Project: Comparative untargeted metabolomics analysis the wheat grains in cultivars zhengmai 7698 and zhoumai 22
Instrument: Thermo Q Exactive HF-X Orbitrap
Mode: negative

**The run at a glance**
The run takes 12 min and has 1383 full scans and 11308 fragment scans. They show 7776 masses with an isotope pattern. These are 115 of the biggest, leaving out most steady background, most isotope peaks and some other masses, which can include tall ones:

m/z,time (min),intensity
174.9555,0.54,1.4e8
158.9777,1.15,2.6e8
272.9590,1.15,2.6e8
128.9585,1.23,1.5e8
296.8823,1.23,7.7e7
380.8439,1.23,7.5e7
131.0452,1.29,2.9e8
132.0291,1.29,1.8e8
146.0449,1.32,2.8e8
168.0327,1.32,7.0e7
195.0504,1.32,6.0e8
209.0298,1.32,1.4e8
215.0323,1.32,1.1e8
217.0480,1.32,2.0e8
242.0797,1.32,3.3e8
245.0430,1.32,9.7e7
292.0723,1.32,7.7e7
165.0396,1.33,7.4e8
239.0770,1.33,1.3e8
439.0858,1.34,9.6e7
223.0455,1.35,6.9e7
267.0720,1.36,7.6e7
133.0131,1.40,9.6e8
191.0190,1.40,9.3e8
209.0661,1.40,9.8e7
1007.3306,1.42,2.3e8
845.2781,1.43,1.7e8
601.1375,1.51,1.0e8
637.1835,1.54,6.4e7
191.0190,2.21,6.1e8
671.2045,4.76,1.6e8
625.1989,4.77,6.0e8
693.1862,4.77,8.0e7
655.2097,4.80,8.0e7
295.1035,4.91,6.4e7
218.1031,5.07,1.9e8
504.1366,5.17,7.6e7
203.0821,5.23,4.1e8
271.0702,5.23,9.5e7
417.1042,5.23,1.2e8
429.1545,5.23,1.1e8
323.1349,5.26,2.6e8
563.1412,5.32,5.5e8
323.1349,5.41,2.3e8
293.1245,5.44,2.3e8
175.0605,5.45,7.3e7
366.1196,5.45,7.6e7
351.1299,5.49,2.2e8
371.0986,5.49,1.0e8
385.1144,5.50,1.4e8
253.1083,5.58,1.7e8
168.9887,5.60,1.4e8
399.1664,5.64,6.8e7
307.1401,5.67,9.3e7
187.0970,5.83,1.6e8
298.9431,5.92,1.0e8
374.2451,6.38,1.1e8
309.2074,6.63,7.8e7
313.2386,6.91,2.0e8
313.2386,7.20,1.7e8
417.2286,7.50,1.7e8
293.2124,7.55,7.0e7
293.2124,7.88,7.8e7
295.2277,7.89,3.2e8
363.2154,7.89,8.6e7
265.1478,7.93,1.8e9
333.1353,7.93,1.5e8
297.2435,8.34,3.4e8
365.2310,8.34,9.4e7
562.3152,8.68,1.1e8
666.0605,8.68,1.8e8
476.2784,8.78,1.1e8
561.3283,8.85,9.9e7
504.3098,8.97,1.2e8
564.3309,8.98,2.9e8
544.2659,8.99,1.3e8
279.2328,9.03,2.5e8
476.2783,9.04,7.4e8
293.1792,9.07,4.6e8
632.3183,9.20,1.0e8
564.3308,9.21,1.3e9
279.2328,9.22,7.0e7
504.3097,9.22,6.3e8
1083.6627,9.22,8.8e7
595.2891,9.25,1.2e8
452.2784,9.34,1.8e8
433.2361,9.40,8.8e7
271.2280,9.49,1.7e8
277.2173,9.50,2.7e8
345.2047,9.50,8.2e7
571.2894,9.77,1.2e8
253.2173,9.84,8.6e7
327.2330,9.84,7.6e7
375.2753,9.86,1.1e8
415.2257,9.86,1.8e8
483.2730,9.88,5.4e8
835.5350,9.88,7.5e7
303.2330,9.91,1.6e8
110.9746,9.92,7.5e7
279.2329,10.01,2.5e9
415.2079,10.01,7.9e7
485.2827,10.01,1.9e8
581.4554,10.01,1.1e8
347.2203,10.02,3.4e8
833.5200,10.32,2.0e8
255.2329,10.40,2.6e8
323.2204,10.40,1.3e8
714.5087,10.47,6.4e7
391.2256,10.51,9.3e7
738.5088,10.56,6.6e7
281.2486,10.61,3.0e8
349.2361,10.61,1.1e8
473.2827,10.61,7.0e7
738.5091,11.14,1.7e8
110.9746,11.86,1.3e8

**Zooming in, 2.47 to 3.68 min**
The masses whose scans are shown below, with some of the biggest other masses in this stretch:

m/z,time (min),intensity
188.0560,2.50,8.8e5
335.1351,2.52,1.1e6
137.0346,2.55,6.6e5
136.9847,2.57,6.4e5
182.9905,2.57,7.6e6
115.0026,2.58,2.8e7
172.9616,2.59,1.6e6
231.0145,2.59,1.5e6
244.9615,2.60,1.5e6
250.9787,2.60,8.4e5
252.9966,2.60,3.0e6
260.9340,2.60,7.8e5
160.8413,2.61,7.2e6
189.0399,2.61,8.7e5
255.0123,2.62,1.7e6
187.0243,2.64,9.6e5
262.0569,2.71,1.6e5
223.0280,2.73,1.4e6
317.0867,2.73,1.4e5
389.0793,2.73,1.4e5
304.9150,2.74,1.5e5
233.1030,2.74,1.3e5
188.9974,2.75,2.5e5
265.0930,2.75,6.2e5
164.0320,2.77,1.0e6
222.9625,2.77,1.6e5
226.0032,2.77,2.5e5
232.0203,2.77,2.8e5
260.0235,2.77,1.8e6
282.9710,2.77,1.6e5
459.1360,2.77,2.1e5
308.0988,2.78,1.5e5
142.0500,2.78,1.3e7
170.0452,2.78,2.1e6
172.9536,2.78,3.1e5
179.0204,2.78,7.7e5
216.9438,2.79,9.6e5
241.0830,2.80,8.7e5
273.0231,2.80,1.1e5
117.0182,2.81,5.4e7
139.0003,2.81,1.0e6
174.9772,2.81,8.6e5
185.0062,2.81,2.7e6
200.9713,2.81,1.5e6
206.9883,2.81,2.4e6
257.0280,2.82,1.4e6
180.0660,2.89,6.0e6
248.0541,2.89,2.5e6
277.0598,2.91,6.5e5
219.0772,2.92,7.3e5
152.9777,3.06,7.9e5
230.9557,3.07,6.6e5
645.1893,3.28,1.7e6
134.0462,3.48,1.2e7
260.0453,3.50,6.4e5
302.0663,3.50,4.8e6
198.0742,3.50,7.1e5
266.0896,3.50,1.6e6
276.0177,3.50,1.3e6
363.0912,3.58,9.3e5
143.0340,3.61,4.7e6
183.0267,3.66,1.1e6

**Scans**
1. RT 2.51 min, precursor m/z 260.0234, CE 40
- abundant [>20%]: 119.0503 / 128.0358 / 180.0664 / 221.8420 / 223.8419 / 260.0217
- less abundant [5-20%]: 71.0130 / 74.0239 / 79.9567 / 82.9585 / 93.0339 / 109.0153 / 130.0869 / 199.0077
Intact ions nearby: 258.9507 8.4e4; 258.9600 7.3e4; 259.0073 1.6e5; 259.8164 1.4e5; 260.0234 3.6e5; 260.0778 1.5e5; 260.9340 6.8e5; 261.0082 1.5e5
Tentative composition C9H10NO6S-. The spectrum may be mixed.

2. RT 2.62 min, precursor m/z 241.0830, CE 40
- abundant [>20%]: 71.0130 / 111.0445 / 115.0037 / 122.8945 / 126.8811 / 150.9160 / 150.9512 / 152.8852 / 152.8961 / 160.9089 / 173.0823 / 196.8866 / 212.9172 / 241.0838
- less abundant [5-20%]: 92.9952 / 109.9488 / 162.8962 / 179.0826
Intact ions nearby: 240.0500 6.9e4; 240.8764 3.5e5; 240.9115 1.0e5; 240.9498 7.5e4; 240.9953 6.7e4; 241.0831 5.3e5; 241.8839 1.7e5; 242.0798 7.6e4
Reads as inorganic or metal-containing ion. A better scan would help confirm this. Confidence 0.78. The spectrum may be mixed.

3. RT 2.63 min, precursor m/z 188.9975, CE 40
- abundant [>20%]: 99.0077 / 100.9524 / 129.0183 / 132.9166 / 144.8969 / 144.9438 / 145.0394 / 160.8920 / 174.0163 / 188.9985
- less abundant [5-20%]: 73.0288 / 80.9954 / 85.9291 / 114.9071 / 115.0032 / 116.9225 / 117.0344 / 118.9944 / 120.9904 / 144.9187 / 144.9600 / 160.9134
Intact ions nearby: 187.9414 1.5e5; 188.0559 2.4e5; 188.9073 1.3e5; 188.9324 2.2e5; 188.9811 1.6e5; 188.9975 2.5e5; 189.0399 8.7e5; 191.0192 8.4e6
Reads as inorganic or metal-containing ion. Confidence 0.80. The spectrum may be mixed.

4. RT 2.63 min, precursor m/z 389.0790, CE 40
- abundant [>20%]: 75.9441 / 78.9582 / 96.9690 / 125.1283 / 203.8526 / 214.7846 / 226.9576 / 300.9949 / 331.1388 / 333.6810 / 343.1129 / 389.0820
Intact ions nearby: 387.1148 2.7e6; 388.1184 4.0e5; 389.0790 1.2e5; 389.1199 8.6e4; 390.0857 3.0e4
Reads as inorganic or metal-containing ion. Confidence 0.65.

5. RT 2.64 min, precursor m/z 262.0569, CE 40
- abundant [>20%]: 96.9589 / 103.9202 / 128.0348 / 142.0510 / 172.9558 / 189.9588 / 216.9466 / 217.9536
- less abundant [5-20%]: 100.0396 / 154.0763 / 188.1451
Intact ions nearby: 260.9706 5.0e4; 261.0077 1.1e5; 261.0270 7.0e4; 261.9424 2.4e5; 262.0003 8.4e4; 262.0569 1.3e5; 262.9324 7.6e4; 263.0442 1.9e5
Reads as inorganic or metal-containing ion. Confidence 0.65. The spectrum may be mixed.

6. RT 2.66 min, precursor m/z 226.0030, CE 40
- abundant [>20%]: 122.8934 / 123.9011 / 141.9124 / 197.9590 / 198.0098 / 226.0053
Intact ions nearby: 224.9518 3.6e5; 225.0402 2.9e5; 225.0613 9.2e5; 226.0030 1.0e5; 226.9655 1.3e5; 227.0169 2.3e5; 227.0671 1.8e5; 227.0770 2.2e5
Reads as inorganic or metal-containing ion. Confidence 0.80. The spectrum may be mixed.

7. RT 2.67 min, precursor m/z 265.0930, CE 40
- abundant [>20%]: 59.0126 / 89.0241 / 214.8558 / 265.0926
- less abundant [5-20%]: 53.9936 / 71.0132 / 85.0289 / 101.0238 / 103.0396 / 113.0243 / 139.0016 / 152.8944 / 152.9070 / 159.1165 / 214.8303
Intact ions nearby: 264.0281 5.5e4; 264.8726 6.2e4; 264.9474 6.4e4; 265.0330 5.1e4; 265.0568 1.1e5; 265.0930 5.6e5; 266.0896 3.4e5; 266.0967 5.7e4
Ion formula C10H17O8-; adduct and structure open.

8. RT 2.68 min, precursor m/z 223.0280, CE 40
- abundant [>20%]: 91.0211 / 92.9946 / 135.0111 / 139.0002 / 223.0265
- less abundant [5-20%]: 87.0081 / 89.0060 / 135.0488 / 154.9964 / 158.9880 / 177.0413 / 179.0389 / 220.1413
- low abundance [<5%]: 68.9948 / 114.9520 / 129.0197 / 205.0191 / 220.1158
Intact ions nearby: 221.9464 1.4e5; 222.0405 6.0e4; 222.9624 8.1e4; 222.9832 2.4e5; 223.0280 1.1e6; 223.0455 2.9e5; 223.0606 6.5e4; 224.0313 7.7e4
Ion C7H11O6S-, likely [M-H]- of C7H12O6S; structure open. Confidence 0.80.
Assigned peaks:
- 223.0265 = C7H11O6S- (precursor)
- 135.0111 = C4H7O3S- (C3H4O3 lost)
- 91.0211 = C3H7OS-
- 89.0060 = C3H5OS-
- 87.0081 = C3H3O3-
Candidates for C7H12O6S [M-H]-, with the chance of each:
- O=C(O)C(O)CCSCC(O)C(=O)O (in silico): 0.17
- something else: 0.83

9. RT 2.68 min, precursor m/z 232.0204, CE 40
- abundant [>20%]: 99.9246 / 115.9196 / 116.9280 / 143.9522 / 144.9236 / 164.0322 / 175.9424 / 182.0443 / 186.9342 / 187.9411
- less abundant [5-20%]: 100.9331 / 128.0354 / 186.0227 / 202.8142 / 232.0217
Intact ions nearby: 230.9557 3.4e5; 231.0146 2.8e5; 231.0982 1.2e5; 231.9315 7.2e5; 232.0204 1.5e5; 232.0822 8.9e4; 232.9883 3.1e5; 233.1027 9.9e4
Reads as inorganic or metal-containing ion. Confidence 0.80. The spectrum may be mixed.

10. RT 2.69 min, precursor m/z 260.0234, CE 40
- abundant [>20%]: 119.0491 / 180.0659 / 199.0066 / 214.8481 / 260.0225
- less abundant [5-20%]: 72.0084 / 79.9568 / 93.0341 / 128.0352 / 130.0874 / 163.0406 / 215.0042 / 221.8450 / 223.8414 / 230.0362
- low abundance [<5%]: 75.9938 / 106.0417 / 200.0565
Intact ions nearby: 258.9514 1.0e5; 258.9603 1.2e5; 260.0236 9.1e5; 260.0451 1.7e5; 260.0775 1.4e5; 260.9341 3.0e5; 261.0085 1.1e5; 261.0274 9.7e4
Ion formula C9H10NO6S-; adduct and structure open. Confidence 1.00. Class: Carboxylic acids and derivatives.
Assigned peaks:
- 260.0225 = C9H10NO6S- (precursor)
- 199.0066 = C8H7O4S- (CH3NO2 lost)
- 180.0659 = C9H10NO3- (SO3 lost)
- 128.0352 = C5H6NO3-
- 119.0491 = C8H7O-
- 93.0341 = C6H5O-
- 72.0084 = C2H2NO2-

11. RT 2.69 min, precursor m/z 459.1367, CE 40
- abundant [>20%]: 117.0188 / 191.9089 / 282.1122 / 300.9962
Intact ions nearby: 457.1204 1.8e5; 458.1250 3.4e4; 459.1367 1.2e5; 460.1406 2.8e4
Tentative composition C16H27O15-. A better scan would help confirm this.

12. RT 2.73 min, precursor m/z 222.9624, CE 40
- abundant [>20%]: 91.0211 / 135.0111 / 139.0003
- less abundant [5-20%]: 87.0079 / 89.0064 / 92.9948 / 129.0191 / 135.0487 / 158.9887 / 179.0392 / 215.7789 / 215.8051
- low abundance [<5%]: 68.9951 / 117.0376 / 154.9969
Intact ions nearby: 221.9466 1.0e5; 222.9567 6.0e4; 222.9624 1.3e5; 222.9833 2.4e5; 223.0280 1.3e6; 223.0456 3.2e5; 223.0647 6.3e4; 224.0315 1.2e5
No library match. No formula scored well. The spectrum may be mixed.

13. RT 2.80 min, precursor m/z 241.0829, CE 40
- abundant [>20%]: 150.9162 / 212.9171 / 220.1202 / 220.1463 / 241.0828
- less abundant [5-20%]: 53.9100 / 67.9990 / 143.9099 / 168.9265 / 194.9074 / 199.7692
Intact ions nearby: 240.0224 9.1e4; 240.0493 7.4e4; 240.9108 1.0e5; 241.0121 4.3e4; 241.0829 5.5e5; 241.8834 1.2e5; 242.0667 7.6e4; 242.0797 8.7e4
Reads as inorganic or metal-containing ion. A better scan would help confirm this. Confidence 0.78.

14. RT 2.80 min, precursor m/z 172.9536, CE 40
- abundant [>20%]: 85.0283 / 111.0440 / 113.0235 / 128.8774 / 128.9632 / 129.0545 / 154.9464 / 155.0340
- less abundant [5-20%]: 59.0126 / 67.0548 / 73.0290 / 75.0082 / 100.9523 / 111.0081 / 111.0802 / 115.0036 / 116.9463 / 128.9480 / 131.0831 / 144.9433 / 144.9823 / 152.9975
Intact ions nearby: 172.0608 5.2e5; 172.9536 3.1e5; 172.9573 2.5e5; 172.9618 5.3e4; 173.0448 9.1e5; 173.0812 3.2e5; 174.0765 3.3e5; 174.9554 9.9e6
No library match. No formula scored well. Neutral losses: CO2 to 128.9632. The spectrum may be mixed.

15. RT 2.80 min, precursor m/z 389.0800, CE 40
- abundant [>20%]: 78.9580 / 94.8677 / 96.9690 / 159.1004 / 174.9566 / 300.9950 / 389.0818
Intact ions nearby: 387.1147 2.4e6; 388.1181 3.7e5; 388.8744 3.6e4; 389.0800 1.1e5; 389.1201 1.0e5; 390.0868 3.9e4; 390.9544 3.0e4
Reads as inorganic or metal-containing ion. Confidence 0.80. The spectrum may be mixed.

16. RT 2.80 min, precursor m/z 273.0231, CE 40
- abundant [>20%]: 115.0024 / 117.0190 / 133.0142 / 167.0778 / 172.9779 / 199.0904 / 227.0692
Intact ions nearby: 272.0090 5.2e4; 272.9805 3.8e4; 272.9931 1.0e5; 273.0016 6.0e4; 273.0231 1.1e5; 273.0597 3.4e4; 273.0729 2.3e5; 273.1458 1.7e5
Ion formula C8H10NaO9-; adduct and structure open. Another ion of the same compound would help confirm this. The spectrum may be mixed.

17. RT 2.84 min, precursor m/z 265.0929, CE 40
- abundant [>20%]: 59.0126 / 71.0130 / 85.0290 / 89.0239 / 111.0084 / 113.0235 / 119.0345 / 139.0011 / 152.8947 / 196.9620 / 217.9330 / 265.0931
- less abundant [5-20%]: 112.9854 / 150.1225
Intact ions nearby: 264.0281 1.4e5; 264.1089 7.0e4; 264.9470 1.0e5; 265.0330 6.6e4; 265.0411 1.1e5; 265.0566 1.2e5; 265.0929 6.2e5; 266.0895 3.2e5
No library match. No formula scored well. Neutral losses: C6H10O4 to 119.0345, C6H12O6 to 85.0290.

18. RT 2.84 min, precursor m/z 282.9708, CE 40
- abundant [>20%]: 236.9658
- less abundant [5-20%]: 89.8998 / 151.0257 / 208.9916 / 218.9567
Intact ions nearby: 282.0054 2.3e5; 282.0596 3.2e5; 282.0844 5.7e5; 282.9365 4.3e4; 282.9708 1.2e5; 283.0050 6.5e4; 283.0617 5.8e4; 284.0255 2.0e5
Reads as inorganic or metal-containing ion. Confidence 0.80. The spectrum may be mixed.

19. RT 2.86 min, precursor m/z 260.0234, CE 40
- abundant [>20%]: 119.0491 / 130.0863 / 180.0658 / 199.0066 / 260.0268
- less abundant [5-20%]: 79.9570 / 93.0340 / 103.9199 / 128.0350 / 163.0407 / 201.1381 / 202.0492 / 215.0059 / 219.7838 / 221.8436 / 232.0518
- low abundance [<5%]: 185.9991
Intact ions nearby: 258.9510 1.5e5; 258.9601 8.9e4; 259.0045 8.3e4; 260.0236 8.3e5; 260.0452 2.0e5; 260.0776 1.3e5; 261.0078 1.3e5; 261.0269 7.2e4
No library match. Formula candidates: C9H10NO6S-, score 0.94. The first would be C9H11NO6S as [M-H]-. If C9H10NO6S-: peaks explained: 199.0066 C8H7O4S-, 180.0658 C9H10NO3-, 128.0350 C5H6NO3-, 119.0491 C8H7O-, 93.0340 C6H5O-. Neutral losses: SO3 to 180.0658.

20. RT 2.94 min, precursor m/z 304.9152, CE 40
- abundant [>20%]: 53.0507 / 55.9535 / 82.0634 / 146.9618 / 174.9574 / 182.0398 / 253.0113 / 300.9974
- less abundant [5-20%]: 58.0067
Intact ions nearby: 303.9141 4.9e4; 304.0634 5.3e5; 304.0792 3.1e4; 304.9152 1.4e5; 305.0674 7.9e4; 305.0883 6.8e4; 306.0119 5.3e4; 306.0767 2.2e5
Reads as inorganic or metal-containing ion. A better scan would help confirm this. Confidence 0.78. The spectrum may be mixed.

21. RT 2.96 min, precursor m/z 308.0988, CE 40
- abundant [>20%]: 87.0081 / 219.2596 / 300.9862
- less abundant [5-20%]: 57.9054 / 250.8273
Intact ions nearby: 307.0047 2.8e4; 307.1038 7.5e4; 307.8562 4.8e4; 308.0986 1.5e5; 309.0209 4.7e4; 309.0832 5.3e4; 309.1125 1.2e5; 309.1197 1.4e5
Tentative composition C11H18NO9-. Much of the strong signal is not assigned to this ion.

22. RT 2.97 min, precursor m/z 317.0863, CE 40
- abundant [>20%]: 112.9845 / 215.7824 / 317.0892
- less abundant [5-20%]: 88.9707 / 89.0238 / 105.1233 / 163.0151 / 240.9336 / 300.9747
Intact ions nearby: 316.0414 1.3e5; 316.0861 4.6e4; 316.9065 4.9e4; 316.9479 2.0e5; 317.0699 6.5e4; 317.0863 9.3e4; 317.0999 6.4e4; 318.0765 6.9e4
Tentative composition C11H18NaO9-. Another ion of the same compound would help confirm this. Confidence 0.87. The spectrum may be mixed.
Assigned peaks:
- 112.9845 = C2H2NaO4-
- 89.0238 = C3H5O3-

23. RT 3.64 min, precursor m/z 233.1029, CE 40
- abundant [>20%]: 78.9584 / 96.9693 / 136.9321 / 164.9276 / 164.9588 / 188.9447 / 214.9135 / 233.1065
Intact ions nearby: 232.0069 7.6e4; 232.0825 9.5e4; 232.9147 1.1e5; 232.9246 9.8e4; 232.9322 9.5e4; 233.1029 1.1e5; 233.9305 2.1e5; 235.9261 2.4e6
Reads as inorganic or metal-containing ion. Confidence 0.80. The spectrum may be mixed.

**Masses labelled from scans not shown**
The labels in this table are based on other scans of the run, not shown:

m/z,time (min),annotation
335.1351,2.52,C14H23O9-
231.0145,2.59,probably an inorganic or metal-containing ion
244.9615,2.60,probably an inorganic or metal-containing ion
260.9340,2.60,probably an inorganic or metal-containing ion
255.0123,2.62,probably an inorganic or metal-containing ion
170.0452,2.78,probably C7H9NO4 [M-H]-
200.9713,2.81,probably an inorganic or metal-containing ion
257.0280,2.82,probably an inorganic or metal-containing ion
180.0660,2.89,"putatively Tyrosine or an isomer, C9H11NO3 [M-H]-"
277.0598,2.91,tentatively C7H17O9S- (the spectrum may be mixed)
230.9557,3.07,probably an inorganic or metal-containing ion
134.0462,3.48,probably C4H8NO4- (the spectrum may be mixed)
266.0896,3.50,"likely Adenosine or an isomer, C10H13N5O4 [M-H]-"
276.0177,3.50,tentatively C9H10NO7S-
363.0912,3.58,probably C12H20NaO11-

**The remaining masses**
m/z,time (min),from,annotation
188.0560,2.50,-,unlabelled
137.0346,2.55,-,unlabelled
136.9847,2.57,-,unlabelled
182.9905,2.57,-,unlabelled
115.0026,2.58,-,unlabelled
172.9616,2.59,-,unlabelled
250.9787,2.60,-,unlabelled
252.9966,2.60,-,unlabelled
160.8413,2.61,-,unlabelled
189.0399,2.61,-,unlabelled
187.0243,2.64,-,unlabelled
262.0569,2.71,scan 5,probably an inorganic or metal-containing ion
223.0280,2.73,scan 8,probably C7H12O6S [M-H]-
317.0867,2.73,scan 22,tentatively C11H18NaO9- (the spectrum may be mixed)
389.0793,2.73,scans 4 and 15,probably an inorganic or metal-containing ion
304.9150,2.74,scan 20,probably an inorganic or metal-containing ion
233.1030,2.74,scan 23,probably an inorganic or metal-containing ion
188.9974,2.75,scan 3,probably an inorganic or metal-containing ion
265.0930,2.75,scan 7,probably C10H17O8-
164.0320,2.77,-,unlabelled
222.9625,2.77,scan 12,unlabelled
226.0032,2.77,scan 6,probably an inorganic or metal-containing ion
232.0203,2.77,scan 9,probably an inorganic or metal-containing ion
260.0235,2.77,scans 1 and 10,tentatively C9H10NO6S- (the spectrum may be mixed)
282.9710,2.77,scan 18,probably an inorganic or metal-containing ion
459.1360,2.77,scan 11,tentatively C16H27O15-
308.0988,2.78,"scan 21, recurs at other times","tentatively C11H18NO9- (the spectrum may be mixed) (perhaps background, or a peak's tail)"
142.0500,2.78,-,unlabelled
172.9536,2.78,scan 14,unlabelled
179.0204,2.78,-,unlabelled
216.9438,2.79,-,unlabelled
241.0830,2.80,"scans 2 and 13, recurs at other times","probably an inorganic or metal-containing ion (perhaps background, or a peak's tail)"
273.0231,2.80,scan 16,probably C8H10NaO9- (the spectrum may be mixed)
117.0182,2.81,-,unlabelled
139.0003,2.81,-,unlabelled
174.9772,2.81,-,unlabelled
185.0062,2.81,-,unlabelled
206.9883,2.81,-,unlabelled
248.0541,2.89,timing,probably [M-H+HCOONa]- of the molecule that gives 180.0660 (putatively Tyrosine or an isomer)
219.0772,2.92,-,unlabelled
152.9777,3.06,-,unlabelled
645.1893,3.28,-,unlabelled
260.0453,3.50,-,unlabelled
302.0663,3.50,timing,probably [M+Cl]- of the molecule that gives 266.0896 (likely Adenosine or an isomer)
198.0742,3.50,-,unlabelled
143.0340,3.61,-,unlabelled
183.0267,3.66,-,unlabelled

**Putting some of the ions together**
- At 2.89 min, 2 masses probably come from one molecule, putatively Tyrosine or an isomer (C9H11NO3): 180.0660 [M-H]- and 248.0541 [M-H+HCOONa]-.
- At 3.50 min, 2 masses probably come from one molecule, likely Adenosine or an isomer (C10H13N5O4): 266.0896 [M-H]- and 302.0663 [M+Cl]-.